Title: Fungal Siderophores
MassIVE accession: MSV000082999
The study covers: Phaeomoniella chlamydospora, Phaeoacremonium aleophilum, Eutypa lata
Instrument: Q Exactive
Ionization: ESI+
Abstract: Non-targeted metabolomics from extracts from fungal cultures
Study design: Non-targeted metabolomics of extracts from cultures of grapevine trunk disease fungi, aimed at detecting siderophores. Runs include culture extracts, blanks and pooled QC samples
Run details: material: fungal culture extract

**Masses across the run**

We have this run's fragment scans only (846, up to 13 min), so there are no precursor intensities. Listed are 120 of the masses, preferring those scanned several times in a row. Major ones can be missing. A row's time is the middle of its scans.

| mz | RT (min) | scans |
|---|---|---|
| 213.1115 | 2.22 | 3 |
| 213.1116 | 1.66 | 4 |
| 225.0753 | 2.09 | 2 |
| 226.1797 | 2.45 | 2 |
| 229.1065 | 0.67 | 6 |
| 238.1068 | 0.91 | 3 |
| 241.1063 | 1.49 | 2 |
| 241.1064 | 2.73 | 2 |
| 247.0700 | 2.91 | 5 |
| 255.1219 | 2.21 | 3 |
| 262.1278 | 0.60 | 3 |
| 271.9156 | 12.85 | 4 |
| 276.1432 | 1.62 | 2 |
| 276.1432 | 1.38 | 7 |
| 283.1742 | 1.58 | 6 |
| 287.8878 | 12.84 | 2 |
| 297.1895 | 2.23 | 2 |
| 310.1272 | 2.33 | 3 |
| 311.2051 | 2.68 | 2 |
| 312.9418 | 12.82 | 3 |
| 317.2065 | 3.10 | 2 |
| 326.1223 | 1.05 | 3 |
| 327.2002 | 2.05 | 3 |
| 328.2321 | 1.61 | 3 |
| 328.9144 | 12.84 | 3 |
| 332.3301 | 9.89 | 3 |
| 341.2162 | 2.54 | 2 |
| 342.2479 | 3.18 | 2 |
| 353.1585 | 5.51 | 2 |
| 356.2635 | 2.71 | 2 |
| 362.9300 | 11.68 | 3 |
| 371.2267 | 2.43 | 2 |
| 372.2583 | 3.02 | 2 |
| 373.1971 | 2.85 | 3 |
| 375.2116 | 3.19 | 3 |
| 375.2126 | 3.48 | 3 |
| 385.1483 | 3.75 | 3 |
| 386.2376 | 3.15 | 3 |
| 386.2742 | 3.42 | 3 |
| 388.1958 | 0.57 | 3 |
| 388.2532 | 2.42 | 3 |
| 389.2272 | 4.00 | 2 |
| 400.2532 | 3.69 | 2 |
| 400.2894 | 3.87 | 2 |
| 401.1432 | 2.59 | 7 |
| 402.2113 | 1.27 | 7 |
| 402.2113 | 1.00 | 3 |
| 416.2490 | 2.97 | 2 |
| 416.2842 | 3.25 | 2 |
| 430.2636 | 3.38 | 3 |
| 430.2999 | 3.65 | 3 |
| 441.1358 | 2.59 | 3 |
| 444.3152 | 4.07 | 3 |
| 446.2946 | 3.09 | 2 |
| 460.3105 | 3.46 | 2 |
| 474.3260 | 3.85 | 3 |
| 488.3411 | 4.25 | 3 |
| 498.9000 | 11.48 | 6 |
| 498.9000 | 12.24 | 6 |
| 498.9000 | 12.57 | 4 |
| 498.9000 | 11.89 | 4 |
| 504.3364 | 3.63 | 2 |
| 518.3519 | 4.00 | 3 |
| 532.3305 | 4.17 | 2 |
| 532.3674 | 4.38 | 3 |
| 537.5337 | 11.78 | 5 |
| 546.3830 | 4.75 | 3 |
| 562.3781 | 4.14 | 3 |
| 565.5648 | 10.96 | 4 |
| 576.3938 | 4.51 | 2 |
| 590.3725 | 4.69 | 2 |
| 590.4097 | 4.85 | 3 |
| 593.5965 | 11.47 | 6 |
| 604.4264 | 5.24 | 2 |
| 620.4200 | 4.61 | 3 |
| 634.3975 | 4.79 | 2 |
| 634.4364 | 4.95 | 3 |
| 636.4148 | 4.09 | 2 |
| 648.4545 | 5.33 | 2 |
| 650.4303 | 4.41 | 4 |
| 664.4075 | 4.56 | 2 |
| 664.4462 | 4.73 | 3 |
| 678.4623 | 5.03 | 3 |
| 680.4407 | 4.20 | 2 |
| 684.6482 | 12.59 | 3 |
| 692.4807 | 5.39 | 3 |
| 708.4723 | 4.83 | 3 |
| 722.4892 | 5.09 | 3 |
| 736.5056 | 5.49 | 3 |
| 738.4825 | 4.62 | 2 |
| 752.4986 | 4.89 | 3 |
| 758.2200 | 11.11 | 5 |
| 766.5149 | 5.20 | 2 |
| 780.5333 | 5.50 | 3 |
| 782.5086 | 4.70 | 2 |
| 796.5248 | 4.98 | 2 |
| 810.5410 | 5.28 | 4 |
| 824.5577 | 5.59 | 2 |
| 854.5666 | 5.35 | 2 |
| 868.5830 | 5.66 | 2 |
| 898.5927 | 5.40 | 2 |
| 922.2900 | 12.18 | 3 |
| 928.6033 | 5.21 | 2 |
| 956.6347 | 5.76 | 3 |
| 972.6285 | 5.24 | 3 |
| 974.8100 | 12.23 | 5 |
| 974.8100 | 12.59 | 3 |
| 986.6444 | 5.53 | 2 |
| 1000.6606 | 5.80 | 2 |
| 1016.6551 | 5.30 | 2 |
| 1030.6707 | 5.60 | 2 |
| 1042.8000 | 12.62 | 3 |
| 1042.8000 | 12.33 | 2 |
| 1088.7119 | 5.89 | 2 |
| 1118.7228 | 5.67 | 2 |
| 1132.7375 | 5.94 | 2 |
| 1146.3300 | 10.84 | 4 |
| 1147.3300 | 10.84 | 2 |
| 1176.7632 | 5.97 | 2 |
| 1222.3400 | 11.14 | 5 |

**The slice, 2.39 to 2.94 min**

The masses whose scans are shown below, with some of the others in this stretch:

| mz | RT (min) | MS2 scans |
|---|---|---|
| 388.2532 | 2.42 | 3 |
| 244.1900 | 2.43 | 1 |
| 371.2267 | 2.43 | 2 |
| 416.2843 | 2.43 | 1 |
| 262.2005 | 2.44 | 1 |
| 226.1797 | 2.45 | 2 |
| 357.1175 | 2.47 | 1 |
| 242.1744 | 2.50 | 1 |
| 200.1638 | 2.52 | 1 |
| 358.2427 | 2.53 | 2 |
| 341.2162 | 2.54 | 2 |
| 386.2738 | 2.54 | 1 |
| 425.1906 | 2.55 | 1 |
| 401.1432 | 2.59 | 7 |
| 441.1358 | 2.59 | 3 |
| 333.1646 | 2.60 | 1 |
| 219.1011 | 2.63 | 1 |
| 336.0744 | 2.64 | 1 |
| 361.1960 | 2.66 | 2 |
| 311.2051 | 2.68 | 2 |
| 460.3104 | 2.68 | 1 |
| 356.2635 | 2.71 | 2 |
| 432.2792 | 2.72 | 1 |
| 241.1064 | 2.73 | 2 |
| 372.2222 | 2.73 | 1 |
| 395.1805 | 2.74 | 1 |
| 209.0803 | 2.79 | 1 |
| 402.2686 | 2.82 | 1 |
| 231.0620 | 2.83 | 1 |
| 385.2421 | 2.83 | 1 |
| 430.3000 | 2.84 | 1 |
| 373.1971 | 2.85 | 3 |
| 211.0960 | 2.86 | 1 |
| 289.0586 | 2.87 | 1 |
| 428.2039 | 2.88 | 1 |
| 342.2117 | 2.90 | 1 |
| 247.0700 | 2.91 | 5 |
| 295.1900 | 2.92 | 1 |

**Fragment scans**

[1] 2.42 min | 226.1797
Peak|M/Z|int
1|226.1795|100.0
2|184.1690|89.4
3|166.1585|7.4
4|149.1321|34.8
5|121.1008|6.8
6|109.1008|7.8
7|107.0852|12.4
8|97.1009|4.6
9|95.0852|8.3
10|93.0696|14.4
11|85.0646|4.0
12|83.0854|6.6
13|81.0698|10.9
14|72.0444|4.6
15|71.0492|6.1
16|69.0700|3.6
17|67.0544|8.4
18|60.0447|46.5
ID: Composition C13H24NO2+; not identified further.
Annotated peaks:
  60.0447: C2H6NO+
  67.0544: C5H7+
  69.0700: C5H9+
  71.0492: C4H7O+
  72.0444: C3H6NO+
  81.0698: C6H9+
  83.0854: C6H11+
  85.0646: C5H9O+
  93.0696: C7H9+
  95.0852: C7H11+
  97.1009: C7H13+
  107.0852: C8H11+
  109.1008: C8H13+
  121.1008: C9H13+
  149.1321: C11H17+ loss of C2H7NO2
  166.1585: C11H20N+ loss of C2H4O2
  184.1690: C11H22NO+ loss of C2H2O
  226.1795: C13H24NO2+ precursor

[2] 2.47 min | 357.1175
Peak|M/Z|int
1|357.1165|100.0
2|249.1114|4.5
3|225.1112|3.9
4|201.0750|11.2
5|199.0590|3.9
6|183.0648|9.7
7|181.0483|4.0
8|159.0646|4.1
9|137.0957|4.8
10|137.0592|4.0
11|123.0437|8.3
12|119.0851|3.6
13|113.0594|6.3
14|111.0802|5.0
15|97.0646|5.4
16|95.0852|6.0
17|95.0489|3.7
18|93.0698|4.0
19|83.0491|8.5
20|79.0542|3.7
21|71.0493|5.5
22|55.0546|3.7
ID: Best ion formula, uncertain: C16H21O9+.
Annotated peaks:
  55.0546: C4H7+
  71.0493: C4H7O+
  79.0542: C6H7+
  83.0491: C5H7O+
  93.0698: C7H9+
  95.0489: C6H7O+
  95.0852: C7H11+
  97.0646: C6H9O+
  111.0802: C7H11O+
  113.0594: C6H9O2+
  119.0851: C9H11+
  123.0437: C7H7O2+
  137.0592: C8H9O2+
  137.0957: C9H13O+
  159.0646: C7H11O4+
  181.0483: C9H9O4+
  183.0648: C9H11O4+
  199.0590: C9H11O5+
  201.0750: C9H13O5+
  225.1112: C12H17O4+
  249.1114: C14H17O4+
  357.1165: C16H21O9+ precursor

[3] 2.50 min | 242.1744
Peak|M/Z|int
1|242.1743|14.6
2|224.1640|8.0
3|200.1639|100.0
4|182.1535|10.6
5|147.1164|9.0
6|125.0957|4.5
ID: Likely formula C13H23NO3 ([M+H]+, ion C13H24NO3+).
Annotated peaks:
  125.0957: C8H13O+
  147.1164: C11H15+
  182.1535: C11H20NO+ loss of C2H4O2
  200.1639: C11H22NO2+ loss of C2H2O
  224.1640: C13H22NO2+ loss of H2O
  242.1743: C13H24NO3+ precursor

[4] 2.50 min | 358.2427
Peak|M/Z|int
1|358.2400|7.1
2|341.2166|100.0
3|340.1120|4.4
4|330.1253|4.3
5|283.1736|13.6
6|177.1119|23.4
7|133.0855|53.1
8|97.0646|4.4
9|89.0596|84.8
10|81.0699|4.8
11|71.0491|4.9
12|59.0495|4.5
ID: Likely formula C15H32O8 ([M+NH4]+, ion C15H36NO8+). Likely class: Organooxygen compounds.
Annotated peaks:
  59.0495: C3H7O+
  71.0491: C4H7O+
  81.0699: C6H9+
  89.0596: C4H9O2+
  97.0646: C6H9O+
  283.1736: C12H27O7+ loss of C3H9NO
  341.2166: C15H33O8+ loss of NH3
  358.2400: C15H36NO8+ precursor

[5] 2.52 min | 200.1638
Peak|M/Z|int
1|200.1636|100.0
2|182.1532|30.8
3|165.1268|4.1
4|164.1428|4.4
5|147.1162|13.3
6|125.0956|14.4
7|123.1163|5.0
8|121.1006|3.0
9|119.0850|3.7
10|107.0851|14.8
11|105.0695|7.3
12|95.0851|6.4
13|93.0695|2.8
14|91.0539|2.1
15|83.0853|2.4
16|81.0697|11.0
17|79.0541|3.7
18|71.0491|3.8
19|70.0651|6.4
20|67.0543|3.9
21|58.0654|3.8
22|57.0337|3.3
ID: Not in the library, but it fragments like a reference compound (CCCC(C)CC(CN)CC(=O)O) offset by +12.0000 = +C. So [M+H]+ of C11H21NO2. The formula is firmer than the structure.
Annotated peaks:
  57.0337: C3H5O+
  67.0543: C5H7+
  71.0491: C4H7O+
  79.0541: C6H7+
  81.0697: C6H9+
  83.0853: C6H11+
  91.0539: C7H7+
  93.0695: C7H9+
  95.0851: C7H11+
  105.0695: C8H9+
  107.0851: C8H11+
  119.0850: C9H11+
  121.1006: C9H13+
  123.1163: C9H15+ loss of C2H7NO2
  147.1162: C11H15+ loss of 2 H2O + NH3
  164.1428: C11H18N+ loss of 2 H2O
  165.1268: C11H17O+ loss of H2O + NH3
  182.1532: C11H20NO+ loss of H2O
  200.1636: C11H22NO2+ precursor

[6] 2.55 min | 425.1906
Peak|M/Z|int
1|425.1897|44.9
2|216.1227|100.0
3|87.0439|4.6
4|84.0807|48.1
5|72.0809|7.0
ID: Likely formula C20H28N2O8 ([M+H]+, ion C20H29N2O8+). Likely class: Carboxylic acids and derivatives. A better scan would help confirm this.
Chance of each structure for C20H28N2O8 [M+H]+:
  10% O=C(CNC(Cc1ccccc1)C(=O)N1CCCC1C(=O)O)C(O)C(O)C(O)CO (in silico)
  3% O=C(O)C1CCCN1C(=O)C(Cc1ccccc1)NCC1(O)OC(CO)C(O)C1O (in silico)
  87% none of these
Annotated peaks:
  72.0809: C4H10N+
  84.0807: C5H10N+
  87.0439: C4H7O2+
  216.1227: C10H18NO4+
  425.1897: C20H29N2O8+ precursor

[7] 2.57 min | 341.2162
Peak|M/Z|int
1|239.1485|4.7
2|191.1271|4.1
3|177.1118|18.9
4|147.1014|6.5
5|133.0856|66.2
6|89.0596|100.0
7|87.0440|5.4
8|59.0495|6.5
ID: Appears at about the same time as scan 4, and the two masses fit one molecule, C15H32O8, as [M+NH4]+ there and [M+H]+ here. The ion is then C15H33O8+.
Annotated peaks:
  59.0495: C3H7O+
  87.0440: C4H7O2+
  89.0596: C4H9O2+
  147.1014: C7H15O3+
  191.1271: C9H19O4+
  239.1485: C10H23O6+

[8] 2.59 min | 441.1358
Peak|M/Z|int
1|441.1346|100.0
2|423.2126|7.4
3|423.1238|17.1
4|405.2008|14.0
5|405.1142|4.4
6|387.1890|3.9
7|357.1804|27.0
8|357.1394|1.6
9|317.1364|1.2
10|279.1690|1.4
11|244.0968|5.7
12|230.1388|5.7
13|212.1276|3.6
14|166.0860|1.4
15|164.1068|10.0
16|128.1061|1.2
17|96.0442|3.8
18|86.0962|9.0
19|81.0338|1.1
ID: Losses from the precursor: 2 H2O to 405.1142. By mass alone: 166.0860 C9H12NO2+, 164.1068 C10H14NO+, 96.0442 C5H6NO+, 86.0962 C5H12N+. Possible markers: 86.0962 (leucine or isoleucine immonium).

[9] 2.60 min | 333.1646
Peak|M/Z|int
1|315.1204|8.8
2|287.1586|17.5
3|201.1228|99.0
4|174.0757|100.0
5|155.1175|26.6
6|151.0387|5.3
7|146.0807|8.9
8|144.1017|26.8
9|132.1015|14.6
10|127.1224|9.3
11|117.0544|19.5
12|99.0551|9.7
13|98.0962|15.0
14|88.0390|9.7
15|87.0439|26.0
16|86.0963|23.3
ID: Likely formula C14H24N2O7 ([M+H]+, ion C14H25N2O7+). Likely class: Carboxylic acids and derivatives.
Annotated peaks:
  86.0963: C5H12N+
  87.0439: C4H7O2+
  88.0390: C3H6NO2+
  98.0962: C6H12N+
  99.0551: C4H7N2O+
  117.0544: C5H9O3+
  127.1224: C7H15N2+
  132.1015: C6H14NO2+
  144.1017: C7H14NO2+
  146.0807: C6H12NO3+
  151.0387: C8H7O3+
  155.1175: C8H15N2O+
  174.0757: C7H12NO4+
  201.1228: C9H17N2O3+
  287.1586: C13H23N2O5+ loss of CH2O2

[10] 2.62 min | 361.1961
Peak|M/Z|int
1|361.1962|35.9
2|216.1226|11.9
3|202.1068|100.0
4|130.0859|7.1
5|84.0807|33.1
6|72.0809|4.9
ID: Likely formula C16H28N2O7 ([M+H]+, ion C16H29N2O7+). Likely class: Carboxylic acids and derivatives.
Annotated peaks:
  72.0809: C4H10N+
  84.0807: C5H10N+
  130.0859: C6H12NO2+
  202.1068: C9H16NO4+
  216.1226: C10H18NO4+
  361.1962: C16H29N2O7+ precursor

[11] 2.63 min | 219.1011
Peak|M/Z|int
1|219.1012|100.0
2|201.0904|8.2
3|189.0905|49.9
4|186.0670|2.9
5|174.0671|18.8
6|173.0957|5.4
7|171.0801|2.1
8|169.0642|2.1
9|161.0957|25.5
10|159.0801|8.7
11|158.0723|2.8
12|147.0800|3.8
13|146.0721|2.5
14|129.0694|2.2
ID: Composition C13H15O3+; not identified further.
Annotated peaks:
  129.0694: C10H9+ loss of C3H6O3
  147.0800: C10H11O+ loss of C3H4O2
  159.0801: C11H11O+ loss of C2H4O2
  161.0957: C11H13O+ loss of C2H2O2
  169.0642: C12H9O+
  171.0801: C12H11O+ loss of CH4O2
  173.0957: C12H13O+ loss of CH2O2
  174.0671: C11H10O2+•
  189.0905: C12H13O2+ loss of CH2O
  201.0904: C13H13O2+ loss of H2O
  219.1012: C13H15O3+ precursor

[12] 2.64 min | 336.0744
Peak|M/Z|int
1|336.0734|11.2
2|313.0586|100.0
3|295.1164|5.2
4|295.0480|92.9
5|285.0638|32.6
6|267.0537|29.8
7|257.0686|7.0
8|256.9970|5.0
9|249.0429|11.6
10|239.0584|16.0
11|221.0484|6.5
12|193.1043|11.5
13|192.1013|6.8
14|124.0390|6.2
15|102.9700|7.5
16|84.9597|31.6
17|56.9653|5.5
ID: Reads as metal adduct ion.

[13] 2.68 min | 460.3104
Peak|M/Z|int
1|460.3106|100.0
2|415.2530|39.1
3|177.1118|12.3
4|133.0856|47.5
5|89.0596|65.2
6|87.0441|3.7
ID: [M+NH4]+ of C20H42O10; best candidate, uncertain: PEG-10EO, CCOCCOCCOCCOCCOCCOCCOCCOCCOCCO. Likely class: Organooxygen compounds.
Chance of each structure for C20H42O10 [M+NH4]+:
  55% PEG-10EO, CCOCCOCCOCCOCCOCCOCCOCCOCCOCCO
  45% none of these
Annotated peaks:
  87.0441: C4H7O2+
  89.0596: C4H9O2+
  415.2530: C18H39O10+ loss of C2H7N
  460.3106: C20H46NO10+ precursor

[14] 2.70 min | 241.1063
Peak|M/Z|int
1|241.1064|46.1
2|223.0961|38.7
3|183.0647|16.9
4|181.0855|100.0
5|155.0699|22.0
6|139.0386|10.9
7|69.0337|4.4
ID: Likely formula C12H16O5 ([M+H]+, ion C12H17O5+). Likely class: Pyrans.
Annotated peaks:
  69.0337: C4H5O+
  139.0386: C7H7O3+
  155.0699: C8H11O3+ loss of C4H6O2
  181.0855: C10H13O3+ loss of C2H4O2
  183.0647: C9H11O4+ loss of C3H6O
  223.0961: C12H15O4+ loss of H2O
  241.1064: C12H17O5+ precursor

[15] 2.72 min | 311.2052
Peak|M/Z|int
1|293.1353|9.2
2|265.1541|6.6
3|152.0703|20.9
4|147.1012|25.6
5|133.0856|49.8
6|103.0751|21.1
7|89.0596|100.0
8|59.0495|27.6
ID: Likely formula C14H30O7 ([M+H]+, ion C14H31O7+). Likely class: Organooxygen compounds.
Chance of each structure for C14H30O7 [M+H]+:
  8% CC(O)COC(C)COCCOCCOCCOCCO (in silico)
  7% CC(CO)OCC(C)OCCOCCOCCOCCO (in silico)
  3% CC(O)COCCOCCOCCOCCOCC(C)O (in silico)
  82% none of these
Annotated peaks:
  59.0495: C3H7O+
  89.0596: C4H9O2+
  103.0751: C5H11O2+
  147.1012: C7H15O3+

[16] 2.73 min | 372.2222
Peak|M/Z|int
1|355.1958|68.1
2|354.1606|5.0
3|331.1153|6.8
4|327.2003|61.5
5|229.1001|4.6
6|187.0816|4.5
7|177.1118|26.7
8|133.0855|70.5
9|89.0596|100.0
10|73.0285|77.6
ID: Likely formula C15H30O9 ([M+NH4]+, ion C15H34NO9+). Likely class: Carboxylic acids and derivatives.
Chance of each structure for C15H30O9 [M+NH4]+:
  22% O=COCCOCCOCCOCCOCCOCCOCCO (in silico)
  5% O=C(O)CCOCCOCCOCCOCCOCCOCCO
  73% none of these
Annotated peaks:
  73.0285: C3H5O2+
  89.0596: C4H9O2+
  327.2003: C14H31O8+ loss of CH3NO
  355.1958: C15H31O9+ loss of NH3

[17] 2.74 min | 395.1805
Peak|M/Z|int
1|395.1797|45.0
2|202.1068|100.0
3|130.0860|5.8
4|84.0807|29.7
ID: Ranked ion formulas (unconfirmed): C19H27N2O7+ 0.78. The first would be C19H26N2O7 as [M+H]+. Under C19H27N2O7+: assigned product ions: 202.1068 C9H16NO4+, 130.0860 C6H12NO2+, 84.0807 C5H10N+.

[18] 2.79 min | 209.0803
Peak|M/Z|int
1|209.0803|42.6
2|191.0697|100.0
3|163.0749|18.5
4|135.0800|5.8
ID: Likely formula C11H12O4 ([M+H]+, ion C11H13O4+).
Annotated peaks:
  135.0800: C9H11O+ loss of C2H2O3
  163.0749: C10H11O2+ loss of CH2O2
  191.0697: C11H11O3+ loss of H2O
  209.0803: C11H13O4+ precursor

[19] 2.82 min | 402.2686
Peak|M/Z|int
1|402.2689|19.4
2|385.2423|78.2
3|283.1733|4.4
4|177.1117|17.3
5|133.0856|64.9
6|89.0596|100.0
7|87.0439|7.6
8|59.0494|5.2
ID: Likely formula C17H36O9 ([M+NH4]+, ion C17H40NO9+). Likely class: Organooxygen compounds.
Chance of each structure for C17H36O9 [M+NH4]+:
  23% COCCOCCOCCOCCOCCOCCOCCOCCO
  6% OCCOCCOCCOCCCOCCOCCOCCOCCO (in silico)
  3% OCCOCCOCCCOCCOCCOCCOCCOCCO (in silico)
  68% none of these
Annotated peaks:
  59.0494: C3H7O+
  87.0439: C4H7O2+
  89.0596: C4H9O2+
  385.2423: C17H37O9+ loss of NH3
  402.2689: C17H40NO9+ precursor

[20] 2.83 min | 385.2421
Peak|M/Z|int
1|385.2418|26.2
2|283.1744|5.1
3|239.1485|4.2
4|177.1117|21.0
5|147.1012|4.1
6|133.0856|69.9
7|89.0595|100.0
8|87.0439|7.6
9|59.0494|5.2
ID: Appears at about the same time as scan 19, and together they fit one molecule, C17H36O9, as [M+NH4]+ there and [M+H]+ here. The ion is then C17H37O9+.
Annotated peaks:
  59.0494: C3H7O+
  87.0439: C4H7O2+
  89.0595: C4H9O2+
  147.1012: C7H15O3+
  239.1485: C10H23O6+
  283.1744: C12H27O7+
  385.2418: C17H37O9+ precursor

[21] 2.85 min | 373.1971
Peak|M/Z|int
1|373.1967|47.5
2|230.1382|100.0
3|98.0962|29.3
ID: By mass alone: 98.0962 C6H12N+. Ranked ion formulas (unconfirmed): C17H29N2O7+ 0.12.

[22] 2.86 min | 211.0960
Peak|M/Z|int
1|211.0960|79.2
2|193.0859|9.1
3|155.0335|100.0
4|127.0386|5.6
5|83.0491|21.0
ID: Composition C11H15O4+; not identified further.
Annotated peaks:
  83.0491: C5H7O+
  127.0386: C6H7O3+ loss of C5H8O
  155.0335: C7H7O4+ loss of C4H8
  193.0859: C11H13O3+ loss of H2O
  211.0960: C11H15O4+ precursor

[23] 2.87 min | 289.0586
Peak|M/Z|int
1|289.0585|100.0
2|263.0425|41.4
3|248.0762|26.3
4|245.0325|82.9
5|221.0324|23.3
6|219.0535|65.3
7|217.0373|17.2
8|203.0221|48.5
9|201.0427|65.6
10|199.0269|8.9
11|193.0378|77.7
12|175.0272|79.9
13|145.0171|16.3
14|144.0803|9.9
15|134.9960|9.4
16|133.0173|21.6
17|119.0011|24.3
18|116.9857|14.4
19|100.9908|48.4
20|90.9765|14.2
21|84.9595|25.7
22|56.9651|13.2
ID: Probably not a sample metabolite as such: calcium adduct ion, CaC10H17O7+.

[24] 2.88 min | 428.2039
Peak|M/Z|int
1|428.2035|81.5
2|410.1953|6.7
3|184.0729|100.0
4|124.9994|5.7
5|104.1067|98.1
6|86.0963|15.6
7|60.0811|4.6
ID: Likely the lipid LPC 9:1;O2 (C17H34NO9P, [M+H]+).
Annotated peaks:
  60.0811: C3H10N+
  86.0963: C5H12N+
  104.1067: C5H14NO+
  124.9994: C2H6O4P+
  184.0729: C5H15NO4P+
  428.2035: C17H35NO9P+ precursor

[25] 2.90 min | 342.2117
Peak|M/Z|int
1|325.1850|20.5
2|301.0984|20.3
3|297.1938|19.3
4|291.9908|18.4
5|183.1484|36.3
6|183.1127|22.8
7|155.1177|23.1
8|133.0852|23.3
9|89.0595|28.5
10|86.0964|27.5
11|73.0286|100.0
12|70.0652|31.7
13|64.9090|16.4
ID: Composition C14H32NO8+; not identified further.
Annotated peaks:
  73.0286: C3H5O2+
  89.0595: C4H9O2+
  325.1850: C14H29O8+ loss of NH3

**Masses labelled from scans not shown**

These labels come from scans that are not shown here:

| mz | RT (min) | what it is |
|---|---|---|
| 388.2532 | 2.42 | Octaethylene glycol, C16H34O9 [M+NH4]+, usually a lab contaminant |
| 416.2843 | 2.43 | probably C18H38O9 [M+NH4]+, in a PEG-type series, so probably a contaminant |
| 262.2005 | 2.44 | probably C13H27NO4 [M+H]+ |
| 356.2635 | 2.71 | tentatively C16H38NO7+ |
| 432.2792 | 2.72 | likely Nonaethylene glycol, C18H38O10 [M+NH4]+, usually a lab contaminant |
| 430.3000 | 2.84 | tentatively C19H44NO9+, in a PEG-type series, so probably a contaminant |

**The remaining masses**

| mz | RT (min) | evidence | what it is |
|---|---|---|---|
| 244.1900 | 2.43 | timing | probably [M+H-H2O]+ of the molecule that gives 262.2005 (C13H27NO4) |
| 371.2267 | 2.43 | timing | probably [M+H]+ of the molecule that gives 388.2532 (Octaethylene glycol), usually a lab contaminant |
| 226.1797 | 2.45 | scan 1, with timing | probably [M+H-2H2O]+ of the molecule that gives 262.2005 (C13H27NO4) |
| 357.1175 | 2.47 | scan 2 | tentatively C16H21O9+ |
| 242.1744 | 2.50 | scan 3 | probably C13H23NO3 [M+H]+ |
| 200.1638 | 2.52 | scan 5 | probably C11H21NO2 [M+H]+ |
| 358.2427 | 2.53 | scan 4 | probably C15H32O8 [M+NH4]+, in a PEG-type series, so probably a contaminant |
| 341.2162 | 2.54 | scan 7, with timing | probably [M+H]+ of the molecule that gives 358.2427 (C15H32O8), in a PEG-type series, so probably a contaminant |
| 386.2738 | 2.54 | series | likely an ethoxylated polymer, in a series with steps of C2H4O |
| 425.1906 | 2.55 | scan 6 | probably C20H28N2O8 [M+H]+ |
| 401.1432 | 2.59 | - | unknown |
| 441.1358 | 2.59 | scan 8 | unknown |
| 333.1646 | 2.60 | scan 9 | probably C14H24N2O7 [M+H]+ |
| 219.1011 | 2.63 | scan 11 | C13H15O3+ |
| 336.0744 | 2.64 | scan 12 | probably a metal adduct ion |
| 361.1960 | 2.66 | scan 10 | probably C16H28N2O7 [M+H]+ |
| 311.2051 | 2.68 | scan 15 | probably C14H30O7 [M+H]+, in a PEG-type series, so probably a contaminant |
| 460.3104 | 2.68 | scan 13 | tentatively PEG-10EO, C20H42O10 [M+NH4]+, usually a lab contaminant |
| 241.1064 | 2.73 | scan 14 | probably C12H16O5 [M+H]+ |
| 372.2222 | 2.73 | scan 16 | probably C15H30O9 [M+NH4]+ |
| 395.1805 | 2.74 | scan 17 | unknown |
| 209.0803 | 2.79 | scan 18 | probably C11H12O4 [M+H]+ |
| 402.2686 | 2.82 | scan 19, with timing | probably [M+NH4]+ of the molecule that gives 385.2421 (C17H36O9) |
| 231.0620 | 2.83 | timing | probably [M+Na]+ of the molecule that gives 209.0803 (C11H12O4) |
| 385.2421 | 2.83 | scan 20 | probably C17H36O9 [M+H]+ |
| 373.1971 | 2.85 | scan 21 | unknown |
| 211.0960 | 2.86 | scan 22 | C11H15O4+ |
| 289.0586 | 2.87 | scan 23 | probably a calcium adduct ion |
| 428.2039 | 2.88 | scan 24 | likely LPC 9:1;O2, C17H34NO9P [M+H]+ |
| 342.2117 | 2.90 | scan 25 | C14H32NO8+, in a PEG-type series, so probably a contaminant |
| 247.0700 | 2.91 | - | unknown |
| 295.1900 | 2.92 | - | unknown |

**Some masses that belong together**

- At 2.42 min, 2 masses probably come from one molecule, Octaethylene glycol (C16H34O9), usually a lab contaminant: 388.2532 [M+NH4]+ and 371.2267 [M+H]+.
- At 2.44 min, 3 masses probably come from one molecule, C13H27NO4: 262.2005 [M+H]+, 244.1900 [M+H-H2O]+ and 226.1797 [M+H-2H2O]+.
- At 2.53 min, 2 masses probably come from one molecule, C15H32O8, in a PEG-type series, so probably a contaminant: 358.2427 [M+NH4]+ and 341.2162 [M+H]+.
- At 2.79 min, 2 masses probably come from one molecule, C11H12O4: 209.0803 [M+H]+ and 231.0620 [M+Na]+.
- At 2.83 min, 2 masses probably come from one molecule, C17H36O9: 385.2421 [M+H]+ and 402.2686 [M+NH4]+.